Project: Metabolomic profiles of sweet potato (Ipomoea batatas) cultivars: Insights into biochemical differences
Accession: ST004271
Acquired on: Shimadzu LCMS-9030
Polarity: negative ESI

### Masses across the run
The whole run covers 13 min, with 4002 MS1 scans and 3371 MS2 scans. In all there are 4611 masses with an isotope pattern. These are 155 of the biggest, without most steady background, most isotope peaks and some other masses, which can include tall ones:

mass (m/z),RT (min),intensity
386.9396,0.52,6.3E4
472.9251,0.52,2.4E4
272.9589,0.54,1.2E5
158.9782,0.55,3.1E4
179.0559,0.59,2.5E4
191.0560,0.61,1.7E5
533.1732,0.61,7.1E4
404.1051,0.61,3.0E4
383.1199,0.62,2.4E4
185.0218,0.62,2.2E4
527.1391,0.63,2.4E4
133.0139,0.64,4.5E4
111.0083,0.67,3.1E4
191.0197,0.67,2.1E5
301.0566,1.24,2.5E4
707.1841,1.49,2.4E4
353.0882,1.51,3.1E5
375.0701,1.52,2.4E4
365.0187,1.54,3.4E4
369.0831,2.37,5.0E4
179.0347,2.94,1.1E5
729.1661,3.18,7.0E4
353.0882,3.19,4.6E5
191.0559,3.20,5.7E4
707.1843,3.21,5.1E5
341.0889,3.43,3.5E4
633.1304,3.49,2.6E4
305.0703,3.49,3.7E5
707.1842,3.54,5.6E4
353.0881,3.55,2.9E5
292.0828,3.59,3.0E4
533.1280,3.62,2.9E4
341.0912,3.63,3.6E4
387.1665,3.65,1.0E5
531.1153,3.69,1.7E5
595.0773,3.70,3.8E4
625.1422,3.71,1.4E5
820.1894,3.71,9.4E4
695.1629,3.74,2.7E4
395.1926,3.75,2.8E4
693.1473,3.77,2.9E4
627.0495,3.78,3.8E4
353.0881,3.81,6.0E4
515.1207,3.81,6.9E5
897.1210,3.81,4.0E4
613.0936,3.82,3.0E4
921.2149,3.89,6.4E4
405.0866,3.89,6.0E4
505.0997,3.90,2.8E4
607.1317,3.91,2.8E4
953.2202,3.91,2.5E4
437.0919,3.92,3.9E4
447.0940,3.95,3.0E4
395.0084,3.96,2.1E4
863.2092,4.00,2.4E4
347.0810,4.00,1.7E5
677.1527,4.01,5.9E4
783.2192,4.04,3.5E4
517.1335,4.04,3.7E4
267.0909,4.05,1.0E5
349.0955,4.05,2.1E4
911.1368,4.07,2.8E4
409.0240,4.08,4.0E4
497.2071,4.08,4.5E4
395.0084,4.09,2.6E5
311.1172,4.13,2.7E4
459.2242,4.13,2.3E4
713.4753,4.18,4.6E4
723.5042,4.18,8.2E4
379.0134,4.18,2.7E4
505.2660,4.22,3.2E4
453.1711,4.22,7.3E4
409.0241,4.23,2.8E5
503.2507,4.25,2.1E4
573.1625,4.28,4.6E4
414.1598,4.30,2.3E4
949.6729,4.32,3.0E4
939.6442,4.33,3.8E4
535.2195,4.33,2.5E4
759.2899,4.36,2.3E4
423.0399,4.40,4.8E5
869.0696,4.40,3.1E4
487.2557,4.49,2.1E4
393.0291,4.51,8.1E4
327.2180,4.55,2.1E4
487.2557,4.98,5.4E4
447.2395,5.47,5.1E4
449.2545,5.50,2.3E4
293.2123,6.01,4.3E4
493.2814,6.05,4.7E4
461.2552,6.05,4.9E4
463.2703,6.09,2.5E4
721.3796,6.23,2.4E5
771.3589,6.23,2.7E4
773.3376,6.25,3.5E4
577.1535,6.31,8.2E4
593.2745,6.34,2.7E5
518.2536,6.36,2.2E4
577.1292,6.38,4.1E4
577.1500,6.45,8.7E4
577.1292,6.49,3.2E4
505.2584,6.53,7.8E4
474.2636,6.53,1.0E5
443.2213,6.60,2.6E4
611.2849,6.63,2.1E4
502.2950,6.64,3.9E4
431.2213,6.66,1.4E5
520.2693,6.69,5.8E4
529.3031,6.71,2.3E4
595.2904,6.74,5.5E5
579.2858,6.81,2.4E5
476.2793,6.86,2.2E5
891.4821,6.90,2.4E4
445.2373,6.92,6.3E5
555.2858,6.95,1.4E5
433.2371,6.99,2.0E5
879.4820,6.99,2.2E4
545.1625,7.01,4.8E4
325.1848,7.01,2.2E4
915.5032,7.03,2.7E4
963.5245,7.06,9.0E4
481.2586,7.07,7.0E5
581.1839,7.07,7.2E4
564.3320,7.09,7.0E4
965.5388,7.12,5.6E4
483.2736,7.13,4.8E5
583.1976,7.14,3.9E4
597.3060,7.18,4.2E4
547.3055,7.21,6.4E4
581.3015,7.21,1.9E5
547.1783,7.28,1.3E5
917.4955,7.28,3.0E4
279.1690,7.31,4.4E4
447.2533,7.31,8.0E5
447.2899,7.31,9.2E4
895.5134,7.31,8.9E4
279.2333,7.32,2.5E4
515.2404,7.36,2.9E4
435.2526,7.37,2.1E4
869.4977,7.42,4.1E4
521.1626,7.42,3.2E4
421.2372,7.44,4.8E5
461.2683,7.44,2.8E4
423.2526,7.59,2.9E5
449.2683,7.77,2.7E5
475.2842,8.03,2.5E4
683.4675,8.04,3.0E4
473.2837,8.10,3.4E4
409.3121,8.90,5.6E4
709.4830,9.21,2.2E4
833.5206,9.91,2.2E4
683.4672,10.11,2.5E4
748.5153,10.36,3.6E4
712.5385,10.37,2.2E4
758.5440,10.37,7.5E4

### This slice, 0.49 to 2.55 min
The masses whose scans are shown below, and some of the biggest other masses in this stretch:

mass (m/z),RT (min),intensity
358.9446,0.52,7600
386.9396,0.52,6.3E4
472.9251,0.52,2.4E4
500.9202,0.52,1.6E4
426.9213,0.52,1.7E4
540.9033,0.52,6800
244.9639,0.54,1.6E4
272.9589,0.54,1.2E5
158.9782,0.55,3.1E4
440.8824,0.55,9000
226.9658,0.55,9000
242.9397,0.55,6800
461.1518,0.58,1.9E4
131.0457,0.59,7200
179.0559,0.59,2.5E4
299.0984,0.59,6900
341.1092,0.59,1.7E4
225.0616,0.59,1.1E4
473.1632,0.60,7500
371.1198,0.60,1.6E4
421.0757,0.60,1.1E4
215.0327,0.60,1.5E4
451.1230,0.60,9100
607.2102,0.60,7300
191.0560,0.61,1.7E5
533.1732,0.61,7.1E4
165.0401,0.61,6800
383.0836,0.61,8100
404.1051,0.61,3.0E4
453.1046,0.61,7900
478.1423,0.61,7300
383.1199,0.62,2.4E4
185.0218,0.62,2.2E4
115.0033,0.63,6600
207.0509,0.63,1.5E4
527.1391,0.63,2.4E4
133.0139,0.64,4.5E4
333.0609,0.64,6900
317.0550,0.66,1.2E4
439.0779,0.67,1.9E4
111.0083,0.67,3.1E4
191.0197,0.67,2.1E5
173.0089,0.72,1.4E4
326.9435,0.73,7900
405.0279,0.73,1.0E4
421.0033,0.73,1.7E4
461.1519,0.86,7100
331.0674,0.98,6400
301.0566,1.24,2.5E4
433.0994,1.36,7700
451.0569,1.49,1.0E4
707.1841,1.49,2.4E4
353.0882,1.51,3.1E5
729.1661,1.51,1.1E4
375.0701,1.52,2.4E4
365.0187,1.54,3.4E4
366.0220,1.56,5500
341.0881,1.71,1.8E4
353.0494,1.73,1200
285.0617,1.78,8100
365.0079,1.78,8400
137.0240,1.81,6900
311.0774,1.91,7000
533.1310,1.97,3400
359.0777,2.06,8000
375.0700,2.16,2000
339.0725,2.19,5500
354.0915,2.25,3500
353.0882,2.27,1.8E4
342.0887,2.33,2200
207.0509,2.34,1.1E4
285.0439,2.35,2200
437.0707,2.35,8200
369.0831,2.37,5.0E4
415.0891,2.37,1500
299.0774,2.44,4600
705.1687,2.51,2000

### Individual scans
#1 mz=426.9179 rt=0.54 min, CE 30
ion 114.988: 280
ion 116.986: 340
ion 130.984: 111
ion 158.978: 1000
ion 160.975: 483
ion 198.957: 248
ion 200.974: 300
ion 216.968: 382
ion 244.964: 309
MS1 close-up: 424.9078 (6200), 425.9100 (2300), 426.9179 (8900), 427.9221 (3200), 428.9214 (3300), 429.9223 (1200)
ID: Likely inorganic or metal-containing ion. Confidence 0.80.

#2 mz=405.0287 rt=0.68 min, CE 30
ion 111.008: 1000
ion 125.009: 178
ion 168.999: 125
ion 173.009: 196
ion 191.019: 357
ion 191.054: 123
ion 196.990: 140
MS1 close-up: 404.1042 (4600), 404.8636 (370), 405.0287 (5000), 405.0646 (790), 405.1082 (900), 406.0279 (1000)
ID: Level 4: C18H14O9S | [M-H]-.
Peak assignments:
  111.008: C5H3O3-
  173.009: C6H5O6-
  191.019: C6H7O7-
  196.990: C8H5O4S-

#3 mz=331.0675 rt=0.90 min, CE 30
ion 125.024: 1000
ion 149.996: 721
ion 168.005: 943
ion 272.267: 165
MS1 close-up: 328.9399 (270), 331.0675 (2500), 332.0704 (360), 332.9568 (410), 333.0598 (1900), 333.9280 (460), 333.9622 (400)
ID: C13H15O10-; most likely C13H16O10 as [M-H]-. No structure assigned. Confidence 0.96.
Peak assignments:
  125.024: C6H5O3-

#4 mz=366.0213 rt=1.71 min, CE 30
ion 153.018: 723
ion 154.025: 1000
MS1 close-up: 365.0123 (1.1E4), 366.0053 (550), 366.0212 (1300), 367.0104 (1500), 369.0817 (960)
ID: The ion is C12H13O11S-. What was isolated is the M+1 isotope of that ion.

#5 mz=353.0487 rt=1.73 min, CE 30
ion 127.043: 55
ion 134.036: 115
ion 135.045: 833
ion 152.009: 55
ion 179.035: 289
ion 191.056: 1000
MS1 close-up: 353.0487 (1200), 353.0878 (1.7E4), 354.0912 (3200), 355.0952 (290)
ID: Formula: undetermined. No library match. The spectrum may be mixed.

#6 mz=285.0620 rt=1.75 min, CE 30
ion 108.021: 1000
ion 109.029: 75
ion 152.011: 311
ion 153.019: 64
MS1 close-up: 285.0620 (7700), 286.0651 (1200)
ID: Tentatively O=C(O)c1cc(OC2OCC(O)C(O)C2O)ccc1O or a related isomer (C12H14O8, [M-H]-). Confidence 0.52. Likely class: Organooxygen compounds.
Peak assignments:
  108.021: C6H4O2-•
  109.029: C6H5O2-
  152.011: C7H4O4-•
  153.019: C7H5O4-
Chance of each structure for C12H14O8 [M-H]-:
  O=C(O)c1cc(OC2OCC(O)C(O)C2O)ccc1O (0.41)
  2,3-dihydroxybenzoic acid, O=C(O)c1cccc(OC2OCC(O)C(O)C2O)c1O (0.04)
  none of these (0.55)

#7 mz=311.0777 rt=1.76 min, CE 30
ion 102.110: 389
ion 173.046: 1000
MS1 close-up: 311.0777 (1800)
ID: C14H15O8-; most likely C14H16O8 as [M-H]-. No structure assigned. Confidence 0.93. Likely class: Organooxygen compounds. This scan alone may not settle the call.
Peak assignments:
  173.046: C7H9O5-
Chance of each structure for C14H16O8 [M-H]-:
  O=C(OC1CC(O)(C(=O)O)CC(O)C1O)c1ccc(O)cc1 (0.37)
  O=C(C=Cc1ccco1)OC1(C(=O)O)CC(O)C(O)C(O)C1 (0.04)
  none of these (0.59)

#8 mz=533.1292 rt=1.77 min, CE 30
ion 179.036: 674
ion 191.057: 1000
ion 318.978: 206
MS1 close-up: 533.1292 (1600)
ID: C25H25O13-; most likely C25H26O13 as [M-H]-. No structure assigned. This scan alone may not settle the call. Confidence 0.91.
Peak assignments:
  191.057: C7H11O6-
Chance of each structure for C25H26O13 [M-H]-:
  COc1cc(C(=O)OC2CC(O)(C(=O)O)CC(O)C2OC(=O)C=Cc2ccc(O)c(O)c2)cc(OC)c1O (0.07)
  COc1cc(C(=O)OC2CC(O)(C(=O)O)CC(OC(=O)C=Cc3ccc(O)c(O)c3)C2O)cc(OC)c1O (0.04)
  none of these (0.89)

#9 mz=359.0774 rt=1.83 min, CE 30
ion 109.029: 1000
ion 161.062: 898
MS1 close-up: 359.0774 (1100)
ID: C18H15O8-; most likely C18H16O8 as [M-H]-. No structure assigned. This scan alone may not settle the call. Confidence 0.73.
Peak assignments:
  109.029: C6H5O2-

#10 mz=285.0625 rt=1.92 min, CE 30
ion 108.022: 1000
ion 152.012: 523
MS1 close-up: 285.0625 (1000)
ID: Tentatively O=C(O)c1cc(OC2OCC(O)C(O)C2O)ccc1O or a related isomer (C12H14O8, [M-H]-). This scan alone may not settle the call. Confidence 0.52.
Peak assignments:
  108.022: C6H4O2-•
  152.012: C7H4O4-•
Chance of each structure for C12H14O8 [M-H]-:
  O=C(O)c1cc(OC2OCC(O)C(O)C2O)ccc1O (0.36)
  2,3-dihydroxybenzoic acid, O=C(O)c1cccc(OC2OCC(O)C(O)C2O)c1O (0.03)
  none of these (0.61)

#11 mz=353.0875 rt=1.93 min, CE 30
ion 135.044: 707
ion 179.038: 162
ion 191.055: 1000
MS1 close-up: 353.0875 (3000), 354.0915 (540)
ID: [M-H]- of C16H18O9, probably Chlorogenic Acid, O=C(C=Cc1ccc(O)c(O)c1)OC1CC(O)(C(=O)O)CC(O)C1O. Confidence 0.86.
Peak assignments:
  135.044: C8H7O2- (*C=Cc1ccc(O)c(O)c1)
  191.055: C7H11O6- quinate
Chance of each structure for C16H18O9 [M-H]-:
  Chlorogenic Acid, O=C(C=Cc1ccc(O)c(O)c1)OC1CC(O)(C(=O)O)CC(O)C1O (0.86)
  Cryptochlorogenic acid, O=C(C=Cc1ccc(O)c(O)c1)OC1C(O)CC(O)(C(=O)O)CC1O (0.04)
  none of these (0.10)

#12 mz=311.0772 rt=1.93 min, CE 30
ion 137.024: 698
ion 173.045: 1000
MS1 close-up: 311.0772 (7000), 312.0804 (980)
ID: The ion is C14H15O8-. Confidence 1.00.
Peak assignments:
  137.024: C7H5O3-
  173.045: C7H9O5-

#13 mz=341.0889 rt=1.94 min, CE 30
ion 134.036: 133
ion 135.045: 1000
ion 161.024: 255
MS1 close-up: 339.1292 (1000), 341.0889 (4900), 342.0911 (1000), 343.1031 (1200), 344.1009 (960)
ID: C15H17O9-; most likely C15H18O9 as [M-H]-. No structure assigned. Confidence 0.99.
Peak assignments:
  134.036: C8H6O2-•
  135.045: C8H7O2-
  161.024: C9H5O3-
Chance of each structure for C15H18O9 [M-H]-:
  Caffeic acid hexoside, O=C(C=Cc1ccc(O)c(O)c1)OC1OC(CO)C(O)C(O)C1O (0.22)
  O=CC(OC(=O)C=Cc1ccc(O)c(O)c1)C(O)C(O)C(O)CO (0.08)
  none of these (0.70)

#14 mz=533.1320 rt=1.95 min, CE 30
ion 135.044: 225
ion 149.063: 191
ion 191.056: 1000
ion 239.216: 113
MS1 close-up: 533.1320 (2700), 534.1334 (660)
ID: C25H25O13-; most likely C25H26O13 as [M-H]-. No structure assigned. Confidence 0.81.
Peak assignments:
  191.056: C7H11O6-

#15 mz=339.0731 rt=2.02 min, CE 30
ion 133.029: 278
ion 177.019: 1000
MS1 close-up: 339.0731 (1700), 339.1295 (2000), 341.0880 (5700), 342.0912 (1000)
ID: Tentatively Esculin, O=c1ccc2cc(OC3OC(CO)C(O)C(O)C3O)c(O)cc2o1 or a related isomer (C15H16O9, [M-H]-). Confidence 0.52. Likely class: Coumarins and derivatives. The spectrum may be mixed.
Peak assignments:
  133.029: C8H5O2-
  177.019: C9H5O4-

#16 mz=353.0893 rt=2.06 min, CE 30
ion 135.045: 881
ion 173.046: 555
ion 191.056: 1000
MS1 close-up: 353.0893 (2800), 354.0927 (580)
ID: Chlorogenic Acid, O=C(C=Cc1ccc(O)c(O)c1)OC1CC(O)(C(=O)O)CC(O)C1O or a close isomer (C16H18O9, [M-H]-). Confidence 0.94.
Peak assignments:
  135.045: C8H7O2-
  173.046: C7H9O5-
  191.056: C7H11O6-
Chance of each structure for C16H18O9 [M-H]-:
  Chlorogenic Acid, O=C(C=Cc1ccc(O)c(O)c1)OC1CC(O)(C(=O)O)CC(O)C1O (0.46)
  Cryptochlorogenic acid, O=C(C=Cc1ccc(O)c(O)c1)OC1C(O)CC(O)(C(=O)O)CC1O (0.12)
  none of these (0.42)

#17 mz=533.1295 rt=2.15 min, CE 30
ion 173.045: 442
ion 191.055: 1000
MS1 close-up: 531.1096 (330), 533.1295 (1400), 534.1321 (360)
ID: C25H25O13-; most likely C25H26O13 as [M-H]-. No structure assigned. Confidence 0.93. Likely class: Organooxygen compounds. This scan alone may not settle the call.
Peak assignments:
  173.045: C7H9O5-
  191.055: C7H11O6-

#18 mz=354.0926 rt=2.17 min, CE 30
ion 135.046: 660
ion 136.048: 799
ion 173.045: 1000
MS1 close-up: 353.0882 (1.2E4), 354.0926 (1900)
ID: The ion is C16H17O9-. What was isolated is the M+1 isotope of that ion.

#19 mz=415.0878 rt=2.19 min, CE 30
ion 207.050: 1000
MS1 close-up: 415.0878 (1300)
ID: The ion is C17H19O12-. This ion alone may not settle the call. Confidence 0.95.
Peak assignments:
  207.050: C7H11O7-

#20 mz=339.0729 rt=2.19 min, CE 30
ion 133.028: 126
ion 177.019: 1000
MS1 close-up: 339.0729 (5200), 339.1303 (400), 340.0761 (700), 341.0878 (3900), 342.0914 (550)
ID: Tentatively Esculin, O=c1ccc2cc(OC3OC(CO)C(O)C(O)C3O)c(O)cc2o1 or a related isomer (C15H16O9, [M-H]-). Confidence 0.54. Likely class: Coumarins and derivatives.
Peak assignments:
  177.019: C9H5O4-
Chance of each structure for C15H16O9 [M-H]-:
  Esculin, O=c1ccc2cc(OC3OC(CO)C(O)C(O)C3O)c(O)cc2o1 (0.48)
  Daphnin, O=c1ccc2ccc(OC3OC(CO)C(O)C(O)C3O)c(O)c2o1 (0.06)
  O=c1ccc2c(O)cc(OC3OC(CO)C(O)C(O)C3O)cc2o1 (0.05)
  none of these (0.41)

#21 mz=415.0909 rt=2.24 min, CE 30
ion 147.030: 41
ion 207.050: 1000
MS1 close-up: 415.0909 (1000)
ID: The ion is C17H19O12-. This ion alone may not settle the call. Confidence 0.96.
Peak assignments:
  147.030: C5H7O5-
  207.050: C7H11O7-

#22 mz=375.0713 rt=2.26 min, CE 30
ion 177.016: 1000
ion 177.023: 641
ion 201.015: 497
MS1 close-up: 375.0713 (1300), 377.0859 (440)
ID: The ion is C16H16NaO9-. This ion alone may not settle the call.

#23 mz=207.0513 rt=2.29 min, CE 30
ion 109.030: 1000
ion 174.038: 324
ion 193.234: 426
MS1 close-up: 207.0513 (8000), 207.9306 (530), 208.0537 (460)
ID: The ion is C7H11O7-. Possibly formed in the source. Confidence 0.95.
Peak assignments:
  109.030: C6H5O2-

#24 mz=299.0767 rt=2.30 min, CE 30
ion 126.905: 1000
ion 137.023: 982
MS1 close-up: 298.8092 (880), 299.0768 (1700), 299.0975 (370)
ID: Tentative composition C13H15O8-. This scan alone may not settle the call. Some main peaks are unassigned, so the spectrum may be mixed.

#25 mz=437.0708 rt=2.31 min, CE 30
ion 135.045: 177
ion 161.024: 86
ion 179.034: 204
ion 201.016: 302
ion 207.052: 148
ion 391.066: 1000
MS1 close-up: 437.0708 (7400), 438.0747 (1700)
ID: Elutes with scan 19, and together they fit one molecule, C16H18O10, as [M+HCOO]- there and [M-H+HCOONa]- here. That would make the ion C17H18NaO12-.
Peak assignments:
  135.045: C8H7O2-
  161.024: C9H5O3-
  179.034: C9H7O4-
  201.016: C9H6NaO4-
  207.052: C7H11O7-
  391.066: C16H16NaO10- (loss of CH2O2)

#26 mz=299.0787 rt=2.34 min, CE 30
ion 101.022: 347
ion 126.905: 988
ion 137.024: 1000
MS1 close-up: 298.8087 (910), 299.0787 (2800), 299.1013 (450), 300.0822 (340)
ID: Tentative composition C13H15O8-. Some main peaks are unassigned, so the spectrum may be mixed.

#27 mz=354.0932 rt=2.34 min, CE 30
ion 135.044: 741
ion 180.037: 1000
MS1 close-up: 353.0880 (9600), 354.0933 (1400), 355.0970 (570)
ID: Tentative composition C16H17O9-. What was isolated is the M+1 isotope of that ion.

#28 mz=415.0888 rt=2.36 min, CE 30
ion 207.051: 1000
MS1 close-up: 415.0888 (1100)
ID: The ion is C17H19O12-. This ion alone may not settle the call. Confidence 0.98.
Peak assignments:
  207.051: C7H11O7-

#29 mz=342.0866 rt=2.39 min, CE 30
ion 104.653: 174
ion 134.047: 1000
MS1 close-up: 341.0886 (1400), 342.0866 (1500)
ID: Tentative composition C12H16N5O5S-. This scan alone may not settle the call. Confidence 0.74.
Peak assignments:
  134.047: C5H4N5-

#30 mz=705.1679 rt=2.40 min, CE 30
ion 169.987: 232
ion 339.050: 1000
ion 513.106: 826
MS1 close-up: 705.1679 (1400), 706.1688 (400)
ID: Tentative composition C32H33O18-. This scan alone may not settle the call. Confidence 0.69.
Peak assignments:
  339.050: C18H11O7-
  513.106: C25H21O12-
Chance of each structure for C32H34O18 [M-H]-:
  O=C(OC1CC(O)(C(=O)O)CC(O)C1O)C1=Cc2cc(O)c(O)cc2C(c2ccc(O)c(O)c2)C1C(=O)OC1CC(O)(C(=O)O)CC(O)C1O (0.25)
  none of these (0.75)

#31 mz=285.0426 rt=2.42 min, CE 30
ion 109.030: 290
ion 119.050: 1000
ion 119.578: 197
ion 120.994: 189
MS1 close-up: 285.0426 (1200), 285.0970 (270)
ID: The ion is C15H9O6-. Possibly formed in the source.

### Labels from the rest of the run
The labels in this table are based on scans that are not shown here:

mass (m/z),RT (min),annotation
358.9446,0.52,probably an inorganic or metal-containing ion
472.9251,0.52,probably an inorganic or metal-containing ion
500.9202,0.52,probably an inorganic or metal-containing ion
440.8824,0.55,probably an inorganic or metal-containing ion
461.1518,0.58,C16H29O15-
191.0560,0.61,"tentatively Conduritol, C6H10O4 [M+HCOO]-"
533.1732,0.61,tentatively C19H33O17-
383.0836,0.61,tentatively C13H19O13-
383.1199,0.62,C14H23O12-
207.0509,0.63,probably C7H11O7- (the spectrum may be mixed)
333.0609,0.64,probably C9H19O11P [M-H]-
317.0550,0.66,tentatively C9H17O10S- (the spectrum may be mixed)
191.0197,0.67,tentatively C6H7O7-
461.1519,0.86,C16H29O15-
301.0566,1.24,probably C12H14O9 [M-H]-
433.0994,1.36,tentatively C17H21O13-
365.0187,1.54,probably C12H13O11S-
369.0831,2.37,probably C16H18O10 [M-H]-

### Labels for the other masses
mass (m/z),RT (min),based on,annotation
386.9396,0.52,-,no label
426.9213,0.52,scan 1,probably an inorganic or metal-containing ion
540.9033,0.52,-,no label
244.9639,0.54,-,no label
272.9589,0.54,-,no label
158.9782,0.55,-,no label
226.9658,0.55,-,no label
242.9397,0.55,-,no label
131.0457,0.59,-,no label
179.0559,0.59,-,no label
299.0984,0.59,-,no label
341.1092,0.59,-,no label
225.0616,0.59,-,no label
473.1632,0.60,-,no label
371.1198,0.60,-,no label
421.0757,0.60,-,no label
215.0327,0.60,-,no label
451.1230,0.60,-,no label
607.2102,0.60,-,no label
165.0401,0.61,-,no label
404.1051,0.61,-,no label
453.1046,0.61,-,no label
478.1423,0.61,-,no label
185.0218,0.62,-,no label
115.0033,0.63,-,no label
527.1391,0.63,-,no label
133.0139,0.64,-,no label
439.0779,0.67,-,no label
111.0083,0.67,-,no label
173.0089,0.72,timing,probably an in-source fragment of the molecule that gives 405.0279 (C18H14O9S)
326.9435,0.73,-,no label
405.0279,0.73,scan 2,probably C18H14O9S [M-H]-
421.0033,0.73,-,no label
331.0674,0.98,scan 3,probably C13H16O10 [M-H]-
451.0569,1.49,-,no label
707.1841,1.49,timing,probably [2M-H]- of the molecule that gives 353.0882 (likely Chlorogenic Acid)
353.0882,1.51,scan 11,"likely Chlorogenic Acid, C16H18O9 [M-H]-"
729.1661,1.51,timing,probably [2M+Na-2H]- of the molecule that gives 353.0882 (likely Chlorogenic Acid)
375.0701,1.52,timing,probably [M+Na-2H]- of the molecule that gives 353.0882 (likely Chlorogenic Acid)
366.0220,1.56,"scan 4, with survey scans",probably an isotope peak of 365.0187
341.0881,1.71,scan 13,probably C15H18O9 [M-H]-
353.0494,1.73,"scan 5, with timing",probably [M-H+HCOONa]- of the molecule that gives 285.0617 (tentatively O=C(O)c1cc(OC2OCC(O)C(O)C2O)ccc1O or an isomer)
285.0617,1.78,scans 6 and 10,"tentatively O=C(O)c1cc(OC2OCC(O)C(O)C2O)ccc1O or an isomer, C12H14O8 [M-H]-"
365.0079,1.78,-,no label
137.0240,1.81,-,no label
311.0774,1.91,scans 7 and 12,probably C14H16O8 [M-H]-
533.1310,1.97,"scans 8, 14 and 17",probably C25H26O13 [M-H]-
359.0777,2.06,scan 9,probably C18H16O8 [M-H]-
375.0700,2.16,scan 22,probably C16H16NaO9-
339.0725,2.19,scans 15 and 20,"tentatively Esculin or an isomer, C15H16O9 [M-H]- (the spectrum may be mixed)"
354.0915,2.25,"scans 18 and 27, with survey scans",probably an isotope peak of 353.0882
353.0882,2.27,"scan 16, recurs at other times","Chlorogenic Acid or an isomer, C16H18O9 [M-H]- (perhaps background, or a peak's tail)"
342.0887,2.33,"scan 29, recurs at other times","tentatively C12H16N5O5S- (perhaps background, or a peak's tail)"
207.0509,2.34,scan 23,C7H11O7-
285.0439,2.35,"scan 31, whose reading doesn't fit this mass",no label
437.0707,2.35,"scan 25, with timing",probably [M-H+HCOONa]- of the molecule that gives 369.0831 (C16H18O10)
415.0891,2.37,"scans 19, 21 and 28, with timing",probably [M+HCOO]- of the molecule that gives 369.0831 (C16H18O10)
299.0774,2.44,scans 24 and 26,tentatively C13H15O8- (the spectrum may be mixed)
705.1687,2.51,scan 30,tentatively C32H33O18-

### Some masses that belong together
- At 0.73 min, 2 masses probably come from one molecule, C18H14O9S: 405.0279 [M-H]- and 173.0089 fragment.
- At 1.51 min, 4 masses probably come from one molecule, likely Chlorogenic Acid (C16H18O9): 353.0882 [M-H]-, 375.0701 [M+Na-2H]-, 707.1841 [2M-H]- and 729.1661 [2M+Na-2H]-.
- At 1.78 min, 2 masses probably come from one molecule, tentatively O=C(O)c1cc(OC2OCC(O)C(O)C2O)ccc1O or an isomer (C12H14O8): 285.0617 [M-H]- and 353.0494 [M-H+HCOONa]-.
- At 2.37 min, 3 masses probably come from one molecule, C16H18O10: 369.0831 [M-H]-, 415.0891 [M+HCOO]- and 437.0707 [M-H+HCOONa]-.